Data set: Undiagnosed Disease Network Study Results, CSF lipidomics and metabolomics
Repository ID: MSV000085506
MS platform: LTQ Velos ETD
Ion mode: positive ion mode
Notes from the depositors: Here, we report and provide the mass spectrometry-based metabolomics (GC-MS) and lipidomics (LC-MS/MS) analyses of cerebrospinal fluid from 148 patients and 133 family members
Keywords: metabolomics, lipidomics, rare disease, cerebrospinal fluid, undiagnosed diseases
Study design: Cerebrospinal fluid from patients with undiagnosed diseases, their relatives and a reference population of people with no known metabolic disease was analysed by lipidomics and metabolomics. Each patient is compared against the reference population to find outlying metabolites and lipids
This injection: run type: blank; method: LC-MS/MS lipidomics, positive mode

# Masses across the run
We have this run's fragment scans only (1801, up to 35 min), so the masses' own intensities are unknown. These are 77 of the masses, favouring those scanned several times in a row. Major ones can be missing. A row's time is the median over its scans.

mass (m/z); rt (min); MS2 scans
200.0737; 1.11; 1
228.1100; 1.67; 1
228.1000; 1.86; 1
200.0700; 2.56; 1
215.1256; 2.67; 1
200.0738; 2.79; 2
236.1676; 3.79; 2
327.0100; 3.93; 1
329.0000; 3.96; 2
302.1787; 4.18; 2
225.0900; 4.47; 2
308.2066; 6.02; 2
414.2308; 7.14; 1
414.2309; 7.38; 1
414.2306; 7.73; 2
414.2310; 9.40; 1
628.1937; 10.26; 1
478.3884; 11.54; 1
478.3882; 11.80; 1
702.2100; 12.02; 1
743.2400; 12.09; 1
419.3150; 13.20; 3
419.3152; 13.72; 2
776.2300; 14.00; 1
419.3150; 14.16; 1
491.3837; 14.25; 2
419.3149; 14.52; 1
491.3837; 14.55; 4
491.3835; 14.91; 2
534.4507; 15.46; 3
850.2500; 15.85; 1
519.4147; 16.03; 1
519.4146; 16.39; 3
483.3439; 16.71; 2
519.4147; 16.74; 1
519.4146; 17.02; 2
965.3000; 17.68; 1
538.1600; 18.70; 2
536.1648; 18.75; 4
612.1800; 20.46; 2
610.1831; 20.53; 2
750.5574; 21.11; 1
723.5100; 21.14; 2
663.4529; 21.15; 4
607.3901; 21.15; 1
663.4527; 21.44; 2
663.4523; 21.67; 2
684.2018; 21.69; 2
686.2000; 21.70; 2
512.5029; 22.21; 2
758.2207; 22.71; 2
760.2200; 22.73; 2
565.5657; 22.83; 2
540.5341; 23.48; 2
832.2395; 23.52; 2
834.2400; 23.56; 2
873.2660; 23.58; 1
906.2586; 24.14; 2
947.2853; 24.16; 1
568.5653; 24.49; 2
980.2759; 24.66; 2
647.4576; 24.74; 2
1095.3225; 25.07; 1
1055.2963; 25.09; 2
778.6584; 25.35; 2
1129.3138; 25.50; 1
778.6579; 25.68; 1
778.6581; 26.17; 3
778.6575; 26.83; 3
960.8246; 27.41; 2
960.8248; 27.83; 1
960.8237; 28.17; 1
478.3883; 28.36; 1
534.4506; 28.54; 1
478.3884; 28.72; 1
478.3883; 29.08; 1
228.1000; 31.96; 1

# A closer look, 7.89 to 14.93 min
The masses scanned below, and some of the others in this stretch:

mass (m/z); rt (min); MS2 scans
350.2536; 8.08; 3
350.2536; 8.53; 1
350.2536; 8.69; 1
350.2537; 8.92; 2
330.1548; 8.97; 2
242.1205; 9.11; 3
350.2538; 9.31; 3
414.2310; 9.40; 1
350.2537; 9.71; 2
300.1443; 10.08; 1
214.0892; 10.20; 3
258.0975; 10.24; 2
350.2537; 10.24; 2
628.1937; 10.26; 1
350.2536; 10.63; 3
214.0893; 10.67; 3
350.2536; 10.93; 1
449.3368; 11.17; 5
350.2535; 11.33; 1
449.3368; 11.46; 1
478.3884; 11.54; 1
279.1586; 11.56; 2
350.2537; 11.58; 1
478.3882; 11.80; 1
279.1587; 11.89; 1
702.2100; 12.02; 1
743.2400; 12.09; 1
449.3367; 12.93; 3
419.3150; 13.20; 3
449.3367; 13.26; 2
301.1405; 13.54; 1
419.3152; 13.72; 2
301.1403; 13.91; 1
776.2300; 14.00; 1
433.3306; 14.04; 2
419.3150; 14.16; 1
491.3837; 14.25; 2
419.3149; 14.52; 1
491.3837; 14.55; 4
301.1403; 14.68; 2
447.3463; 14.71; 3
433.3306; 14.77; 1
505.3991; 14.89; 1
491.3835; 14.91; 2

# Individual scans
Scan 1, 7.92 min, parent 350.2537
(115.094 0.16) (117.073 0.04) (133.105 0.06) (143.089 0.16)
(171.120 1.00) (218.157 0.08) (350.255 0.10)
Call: Ranked ion formulas (unconfirmed): C21H36NOS+ 0.29.

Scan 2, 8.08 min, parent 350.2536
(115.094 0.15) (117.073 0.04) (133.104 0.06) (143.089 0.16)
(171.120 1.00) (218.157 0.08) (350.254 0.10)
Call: Ranked ion formulas (unconfirmed): C21H36NOS+ 0.39.

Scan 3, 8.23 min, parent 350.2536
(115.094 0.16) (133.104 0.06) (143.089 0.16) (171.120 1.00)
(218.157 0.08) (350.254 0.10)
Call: Ranked ion formulas (unconfirmed): C21H36NOS+ 0.36.

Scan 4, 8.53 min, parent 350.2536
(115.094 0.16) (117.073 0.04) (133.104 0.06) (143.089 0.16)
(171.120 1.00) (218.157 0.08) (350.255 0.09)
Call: Ranked ion formulas (unconfirmed): C21H36NOS+ 0.33.

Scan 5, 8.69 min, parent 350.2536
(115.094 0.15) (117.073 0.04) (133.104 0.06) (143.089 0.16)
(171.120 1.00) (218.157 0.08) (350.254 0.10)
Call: Ranked ion formulas (unconfirmed): C21H36NOS+ 0.38.

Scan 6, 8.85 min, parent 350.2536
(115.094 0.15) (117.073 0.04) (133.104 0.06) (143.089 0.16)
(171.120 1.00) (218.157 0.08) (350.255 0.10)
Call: Ranked ion formulas (unconfirmed): C21H36NOS+ 0.31.

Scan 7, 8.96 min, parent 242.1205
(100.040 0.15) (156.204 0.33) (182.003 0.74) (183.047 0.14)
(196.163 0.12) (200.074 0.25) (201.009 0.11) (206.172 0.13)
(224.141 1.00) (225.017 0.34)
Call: Mass differences fit C3H6 to 200.074, C3H9N to 183.047. By mass alone: 100.040 C4H6NO2+.

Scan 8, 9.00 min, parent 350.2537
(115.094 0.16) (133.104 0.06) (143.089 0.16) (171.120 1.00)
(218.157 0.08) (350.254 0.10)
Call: Ranked ion formulas (unconfirmed): C21H36NOS+ 0.33.

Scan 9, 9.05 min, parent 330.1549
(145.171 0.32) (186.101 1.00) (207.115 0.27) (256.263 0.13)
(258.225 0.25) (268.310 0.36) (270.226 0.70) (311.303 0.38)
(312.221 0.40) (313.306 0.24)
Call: No annotation.

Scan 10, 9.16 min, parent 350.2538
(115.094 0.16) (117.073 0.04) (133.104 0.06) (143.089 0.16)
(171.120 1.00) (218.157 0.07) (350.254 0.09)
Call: Ranked ion formulas (unconfirmed): C21H36NOS+ 0.29.

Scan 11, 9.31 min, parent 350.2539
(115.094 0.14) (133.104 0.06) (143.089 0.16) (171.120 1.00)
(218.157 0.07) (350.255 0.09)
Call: Ranked ion formulas (unconfirmed): C21H36NOS+ 0.32.

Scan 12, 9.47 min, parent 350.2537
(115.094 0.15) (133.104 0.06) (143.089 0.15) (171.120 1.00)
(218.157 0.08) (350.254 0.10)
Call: Ranked ion formulas (unconfirmed): C21H36NOS+ 0.33.

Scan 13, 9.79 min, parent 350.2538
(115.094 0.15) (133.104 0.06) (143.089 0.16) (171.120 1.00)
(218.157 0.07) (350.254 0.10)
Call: Ranked ion formulas (unconfirmed): C21H36NOS+ 0.29.

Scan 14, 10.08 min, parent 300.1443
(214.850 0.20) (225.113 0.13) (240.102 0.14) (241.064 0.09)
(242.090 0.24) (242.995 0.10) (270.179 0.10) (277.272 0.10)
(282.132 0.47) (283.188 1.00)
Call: Mass differences fit H2O to 282.132, C2H5NO2 to 225.113.

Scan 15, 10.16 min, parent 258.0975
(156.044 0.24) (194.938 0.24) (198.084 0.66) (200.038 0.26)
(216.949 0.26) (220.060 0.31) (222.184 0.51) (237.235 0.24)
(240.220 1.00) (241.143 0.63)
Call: No annotation.

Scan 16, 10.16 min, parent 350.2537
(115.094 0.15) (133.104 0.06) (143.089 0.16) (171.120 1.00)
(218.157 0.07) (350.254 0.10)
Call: Ranked ion formulas (unconfirmed): C21H36NOS+ 0.33.

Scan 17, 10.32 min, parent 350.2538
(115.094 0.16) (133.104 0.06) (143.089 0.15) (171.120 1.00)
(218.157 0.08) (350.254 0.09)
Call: Ranked ion formulas (unconfirmed): C21H36NOS+ 0.30.

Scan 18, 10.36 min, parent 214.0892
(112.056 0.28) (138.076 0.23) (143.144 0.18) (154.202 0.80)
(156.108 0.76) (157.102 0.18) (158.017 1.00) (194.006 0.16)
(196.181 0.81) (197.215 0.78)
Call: Not annotated.

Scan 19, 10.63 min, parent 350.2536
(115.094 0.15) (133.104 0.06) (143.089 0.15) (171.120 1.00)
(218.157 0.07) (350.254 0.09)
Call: Ranked ion formulas (unconfirmed): C21H36NOS+ 0.40.

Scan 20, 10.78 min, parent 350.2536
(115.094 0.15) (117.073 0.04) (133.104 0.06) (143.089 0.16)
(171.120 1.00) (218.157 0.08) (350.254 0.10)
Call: Ranked ion formulas (unconfirmed): C21H36NOS+ 0.36.

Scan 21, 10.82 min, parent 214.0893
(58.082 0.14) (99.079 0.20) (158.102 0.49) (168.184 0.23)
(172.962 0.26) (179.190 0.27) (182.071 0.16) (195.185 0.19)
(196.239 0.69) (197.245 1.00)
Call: No confident match or formula.

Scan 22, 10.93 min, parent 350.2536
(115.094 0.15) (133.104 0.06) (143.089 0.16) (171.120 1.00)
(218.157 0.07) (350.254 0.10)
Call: Ranked ion formulas (unconfirmed): C21H36NOS+ 0.39.

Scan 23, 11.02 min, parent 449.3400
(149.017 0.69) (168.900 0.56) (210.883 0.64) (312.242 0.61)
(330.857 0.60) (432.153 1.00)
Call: Tentative composition C26H45N2O4+. A better scan would help confirm this.

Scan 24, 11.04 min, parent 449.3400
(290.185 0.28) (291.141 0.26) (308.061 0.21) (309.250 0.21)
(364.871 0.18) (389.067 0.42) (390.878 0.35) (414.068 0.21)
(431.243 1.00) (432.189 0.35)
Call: Tentative composition C26H45N2O4+. A better scan would help confirm this. Some main peaks are unassigned, so the spectrum may be mixed.

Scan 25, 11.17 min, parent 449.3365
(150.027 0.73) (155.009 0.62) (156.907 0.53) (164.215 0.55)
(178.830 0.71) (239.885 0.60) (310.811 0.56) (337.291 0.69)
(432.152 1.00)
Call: Tentative composition C26H45N2O4+. A better scan would help confirm this.

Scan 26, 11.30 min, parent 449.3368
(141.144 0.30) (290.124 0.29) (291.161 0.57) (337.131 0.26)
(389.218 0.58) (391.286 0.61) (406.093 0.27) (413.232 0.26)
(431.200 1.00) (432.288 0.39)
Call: Tentative composition C26H45N2O4+. A better scan would help confirm this. Some main peaks are unassigned, so the spectrum may be mixed.

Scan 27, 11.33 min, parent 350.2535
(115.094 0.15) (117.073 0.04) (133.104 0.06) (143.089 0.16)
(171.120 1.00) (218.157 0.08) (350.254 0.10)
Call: Ranked ion formulas (unconfirmed): C21H36NOS+ 0.45.

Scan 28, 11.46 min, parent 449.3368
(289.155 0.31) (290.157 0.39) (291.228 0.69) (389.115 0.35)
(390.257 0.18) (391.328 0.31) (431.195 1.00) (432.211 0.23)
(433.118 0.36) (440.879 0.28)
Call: Tentative composition C26H45N2O4+. A better scan would help confirm this. Some main peaks are unassigned, so the spectrum may be mixed.

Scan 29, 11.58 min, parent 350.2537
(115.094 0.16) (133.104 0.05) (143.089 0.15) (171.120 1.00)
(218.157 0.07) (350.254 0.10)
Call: Ranked ion formulas (unconfirmed): C21H36NOS+ 0.36.

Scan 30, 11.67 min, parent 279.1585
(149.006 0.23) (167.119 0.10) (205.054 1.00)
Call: Ion formula C16H23O4+; adduct and structure open. A better scan would help confirm this. Some main peaks are unassigned, so the spectrum may be mixed.

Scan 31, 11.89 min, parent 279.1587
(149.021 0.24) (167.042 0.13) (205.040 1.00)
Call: Ion formula C16H23O4+; adduct and structure open. A better scan would help confirm this. Some main peaks are unassigned, so the spectrum may be mixed.

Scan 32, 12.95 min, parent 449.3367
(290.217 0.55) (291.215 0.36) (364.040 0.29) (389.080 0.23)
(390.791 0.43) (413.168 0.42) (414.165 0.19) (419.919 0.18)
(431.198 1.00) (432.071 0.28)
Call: Tentative composition C26H45N2O4+. A better scan would help confirm this. Some main peaks are unassigned, so the spectrum may be mixed.

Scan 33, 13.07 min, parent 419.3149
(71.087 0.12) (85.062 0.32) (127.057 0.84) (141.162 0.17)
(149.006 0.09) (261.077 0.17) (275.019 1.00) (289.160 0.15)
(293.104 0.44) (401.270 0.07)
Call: Ion formula C26H43O4+; adduct and structure open. A better scan would help confirm this. Some main peaks are unassigned, so the spectrum may be mixed.

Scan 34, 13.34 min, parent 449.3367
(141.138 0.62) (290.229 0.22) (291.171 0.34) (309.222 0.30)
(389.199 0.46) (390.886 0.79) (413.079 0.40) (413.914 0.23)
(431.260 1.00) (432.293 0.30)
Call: Tentative composition C26H45N2O4+. A better scan would help confirm this. Some main peaks are unassigned, so the spectrum may be mixed.

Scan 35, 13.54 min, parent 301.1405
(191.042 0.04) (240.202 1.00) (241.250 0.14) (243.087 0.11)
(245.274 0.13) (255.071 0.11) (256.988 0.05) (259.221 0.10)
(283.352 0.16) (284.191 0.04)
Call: Ion formula C16H22NaO4+; adduct and structure open. This ion alone may not settle the call.

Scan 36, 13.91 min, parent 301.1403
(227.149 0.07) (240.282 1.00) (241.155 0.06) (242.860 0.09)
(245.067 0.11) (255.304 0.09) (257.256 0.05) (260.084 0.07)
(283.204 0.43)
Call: Ion formula C16H22NaO4+; adduct and structure open. This ion alone may not settle the call.

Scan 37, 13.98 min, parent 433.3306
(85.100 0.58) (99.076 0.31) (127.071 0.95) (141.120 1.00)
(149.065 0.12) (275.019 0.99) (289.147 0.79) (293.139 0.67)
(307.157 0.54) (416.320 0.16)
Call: Tentative composition C27H45O4+. A better scan would help confirm this. Some main peaks are unassigned, so the spectrum may be mixed.

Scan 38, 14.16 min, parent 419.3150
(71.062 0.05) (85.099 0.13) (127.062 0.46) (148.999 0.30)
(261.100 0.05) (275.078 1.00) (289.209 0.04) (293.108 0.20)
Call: Tentative composition C26H43O4+. A better scan would help confirm this. Some main peaks are unassigned, so the spectrum may be mixed.

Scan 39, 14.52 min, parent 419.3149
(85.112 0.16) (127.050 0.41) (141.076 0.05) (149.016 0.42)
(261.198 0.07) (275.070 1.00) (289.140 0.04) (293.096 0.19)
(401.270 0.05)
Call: Tentative composition C26H43O4+. A better scan would help confirm this. Some main peaks are unassigned, so the spectrum may be mixed.

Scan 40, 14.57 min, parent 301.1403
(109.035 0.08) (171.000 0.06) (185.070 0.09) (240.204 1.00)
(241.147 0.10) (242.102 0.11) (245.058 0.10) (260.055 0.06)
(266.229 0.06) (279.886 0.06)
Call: Ion formula C16H22NaO4+; adduct and structure open. This ion alone may not settle the call.

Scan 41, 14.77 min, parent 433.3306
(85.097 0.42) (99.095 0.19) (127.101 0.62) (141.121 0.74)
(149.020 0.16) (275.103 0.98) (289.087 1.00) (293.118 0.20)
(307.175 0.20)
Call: Ion formula C27H45O4+; adduct and structure open. A better scan would help confirm this. Some main peaks are unassigned, so the spectrum may be mixed.

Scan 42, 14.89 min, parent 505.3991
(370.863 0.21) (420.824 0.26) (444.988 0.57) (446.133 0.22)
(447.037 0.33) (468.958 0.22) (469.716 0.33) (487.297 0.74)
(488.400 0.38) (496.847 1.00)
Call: Tentative composition C30H53N2O4+. A better scan would help confirm this. Some main peaks are unassigned, so the spectrum may be mixed.

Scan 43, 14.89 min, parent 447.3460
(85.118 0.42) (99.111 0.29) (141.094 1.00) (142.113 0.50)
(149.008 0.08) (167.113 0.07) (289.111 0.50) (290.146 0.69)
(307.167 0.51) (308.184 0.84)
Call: Tentative composition C28H47O4+. A better scan would help confirm this. Some main peaks are unassigned, so the spectrum may be mixed.

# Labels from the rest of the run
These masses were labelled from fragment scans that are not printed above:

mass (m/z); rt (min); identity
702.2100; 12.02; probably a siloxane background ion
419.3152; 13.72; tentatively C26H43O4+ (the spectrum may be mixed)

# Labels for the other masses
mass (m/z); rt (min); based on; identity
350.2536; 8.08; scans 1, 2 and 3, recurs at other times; unknown (perhaps background, or a peak's tail)
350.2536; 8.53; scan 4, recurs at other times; unknown (perhaps background, or a peak's tail)
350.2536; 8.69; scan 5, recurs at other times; unknown (perhaps background, or a peak's tail)
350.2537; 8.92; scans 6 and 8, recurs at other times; unknown (perhaps background, or a peak's tail)
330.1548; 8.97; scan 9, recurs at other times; unknown (perhaps background, or a peak's tail)
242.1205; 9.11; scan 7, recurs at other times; unknown (perhaps background, or a peak's tail)
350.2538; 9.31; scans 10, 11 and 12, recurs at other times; unknown (perhaps background, or a peak's tail)
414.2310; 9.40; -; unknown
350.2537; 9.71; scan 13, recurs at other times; unknown (perhaps background, or a peak's tail)
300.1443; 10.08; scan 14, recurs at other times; unknown (perhaps background, or a peak's tail)
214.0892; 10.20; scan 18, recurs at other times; unknown (perhaps background, or a peak's tail)
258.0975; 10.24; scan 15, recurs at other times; unknown (perhaps background, or a peak's tail)
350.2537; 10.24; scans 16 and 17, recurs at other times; unknown (perhaps background, or a peak's tail)
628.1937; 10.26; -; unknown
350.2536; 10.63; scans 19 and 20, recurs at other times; unknown (perhaps background, or a peak's tail)
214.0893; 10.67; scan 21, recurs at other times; unknown (perhaps background, or a peak's tail)
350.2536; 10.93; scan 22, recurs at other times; unknown (perhaps background, or a peak's tail)
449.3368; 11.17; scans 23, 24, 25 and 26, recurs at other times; tentatively C26H45N2O4+ (perhaps background, or a peak's tail)
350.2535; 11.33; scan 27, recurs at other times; unknown (perhaps background, or a peak's tail)
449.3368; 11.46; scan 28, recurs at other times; tentatively C26H45N2O4+ (the spectrum may be mixed) (perhaps background, or a peak's tail)
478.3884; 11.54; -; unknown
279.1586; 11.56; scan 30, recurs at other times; probably C16H23O4+ (the spectrum may be mixed) (perhaps background, or a peak's tail)
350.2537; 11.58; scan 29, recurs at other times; unknown (perhaps background, or a peak's tail)
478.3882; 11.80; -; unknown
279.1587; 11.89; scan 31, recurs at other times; probably C16H23O4+ (the spectrum may be mixed) (perhaps background, or a peak's tail)
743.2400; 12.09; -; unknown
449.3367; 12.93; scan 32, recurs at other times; tentatively C26H45N2O4+ (the spectrum may be mixed) (perhaps background, or a peak's tail)
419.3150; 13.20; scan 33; probably C26H43O4+ (the spectrum may be mixed)
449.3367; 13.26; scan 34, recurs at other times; tentatively C26H45N2O4+ (the spectrum may be mixed) (perhaps background, or a peak's tail)
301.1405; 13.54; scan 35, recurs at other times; probably C16H22NaO4+ (perhaps background, or a peak's tail)
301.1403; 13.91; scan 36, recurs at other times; probably C16H22NaO4+ (perhaps background, or a peak's tail)
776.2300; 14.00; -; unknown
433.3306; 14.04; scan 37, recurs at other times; tentatively C27H45O4+ (the spectrum may be mixed) (perhaps background, or a peak's tail)
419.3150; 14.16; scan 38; tentatively C26H43O4+ (the spectrum may be mixed)
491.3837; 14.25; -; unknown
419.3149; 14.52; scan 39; tentatively C26H43O4+ (the spectrum may be mixed)
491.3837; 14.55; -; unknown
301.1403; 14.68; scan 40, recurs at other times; probably C16H22NaO4+ (perhaps background, or a peak's tail)
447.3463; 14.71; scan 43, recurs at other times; tentatively C28H47O4+ (the spectrum may be mixed) (perhaps background, or a peak's tail)
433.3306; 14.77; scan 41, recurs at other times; probably C27H45O4+ (the spectrum may be mixed) (perhaps background, or a peak's tail)
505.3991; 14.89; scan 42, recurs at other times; tentatively C30H53N2O4+ (the spectrum may be mixed) (perhaps background, or a peak's tail)
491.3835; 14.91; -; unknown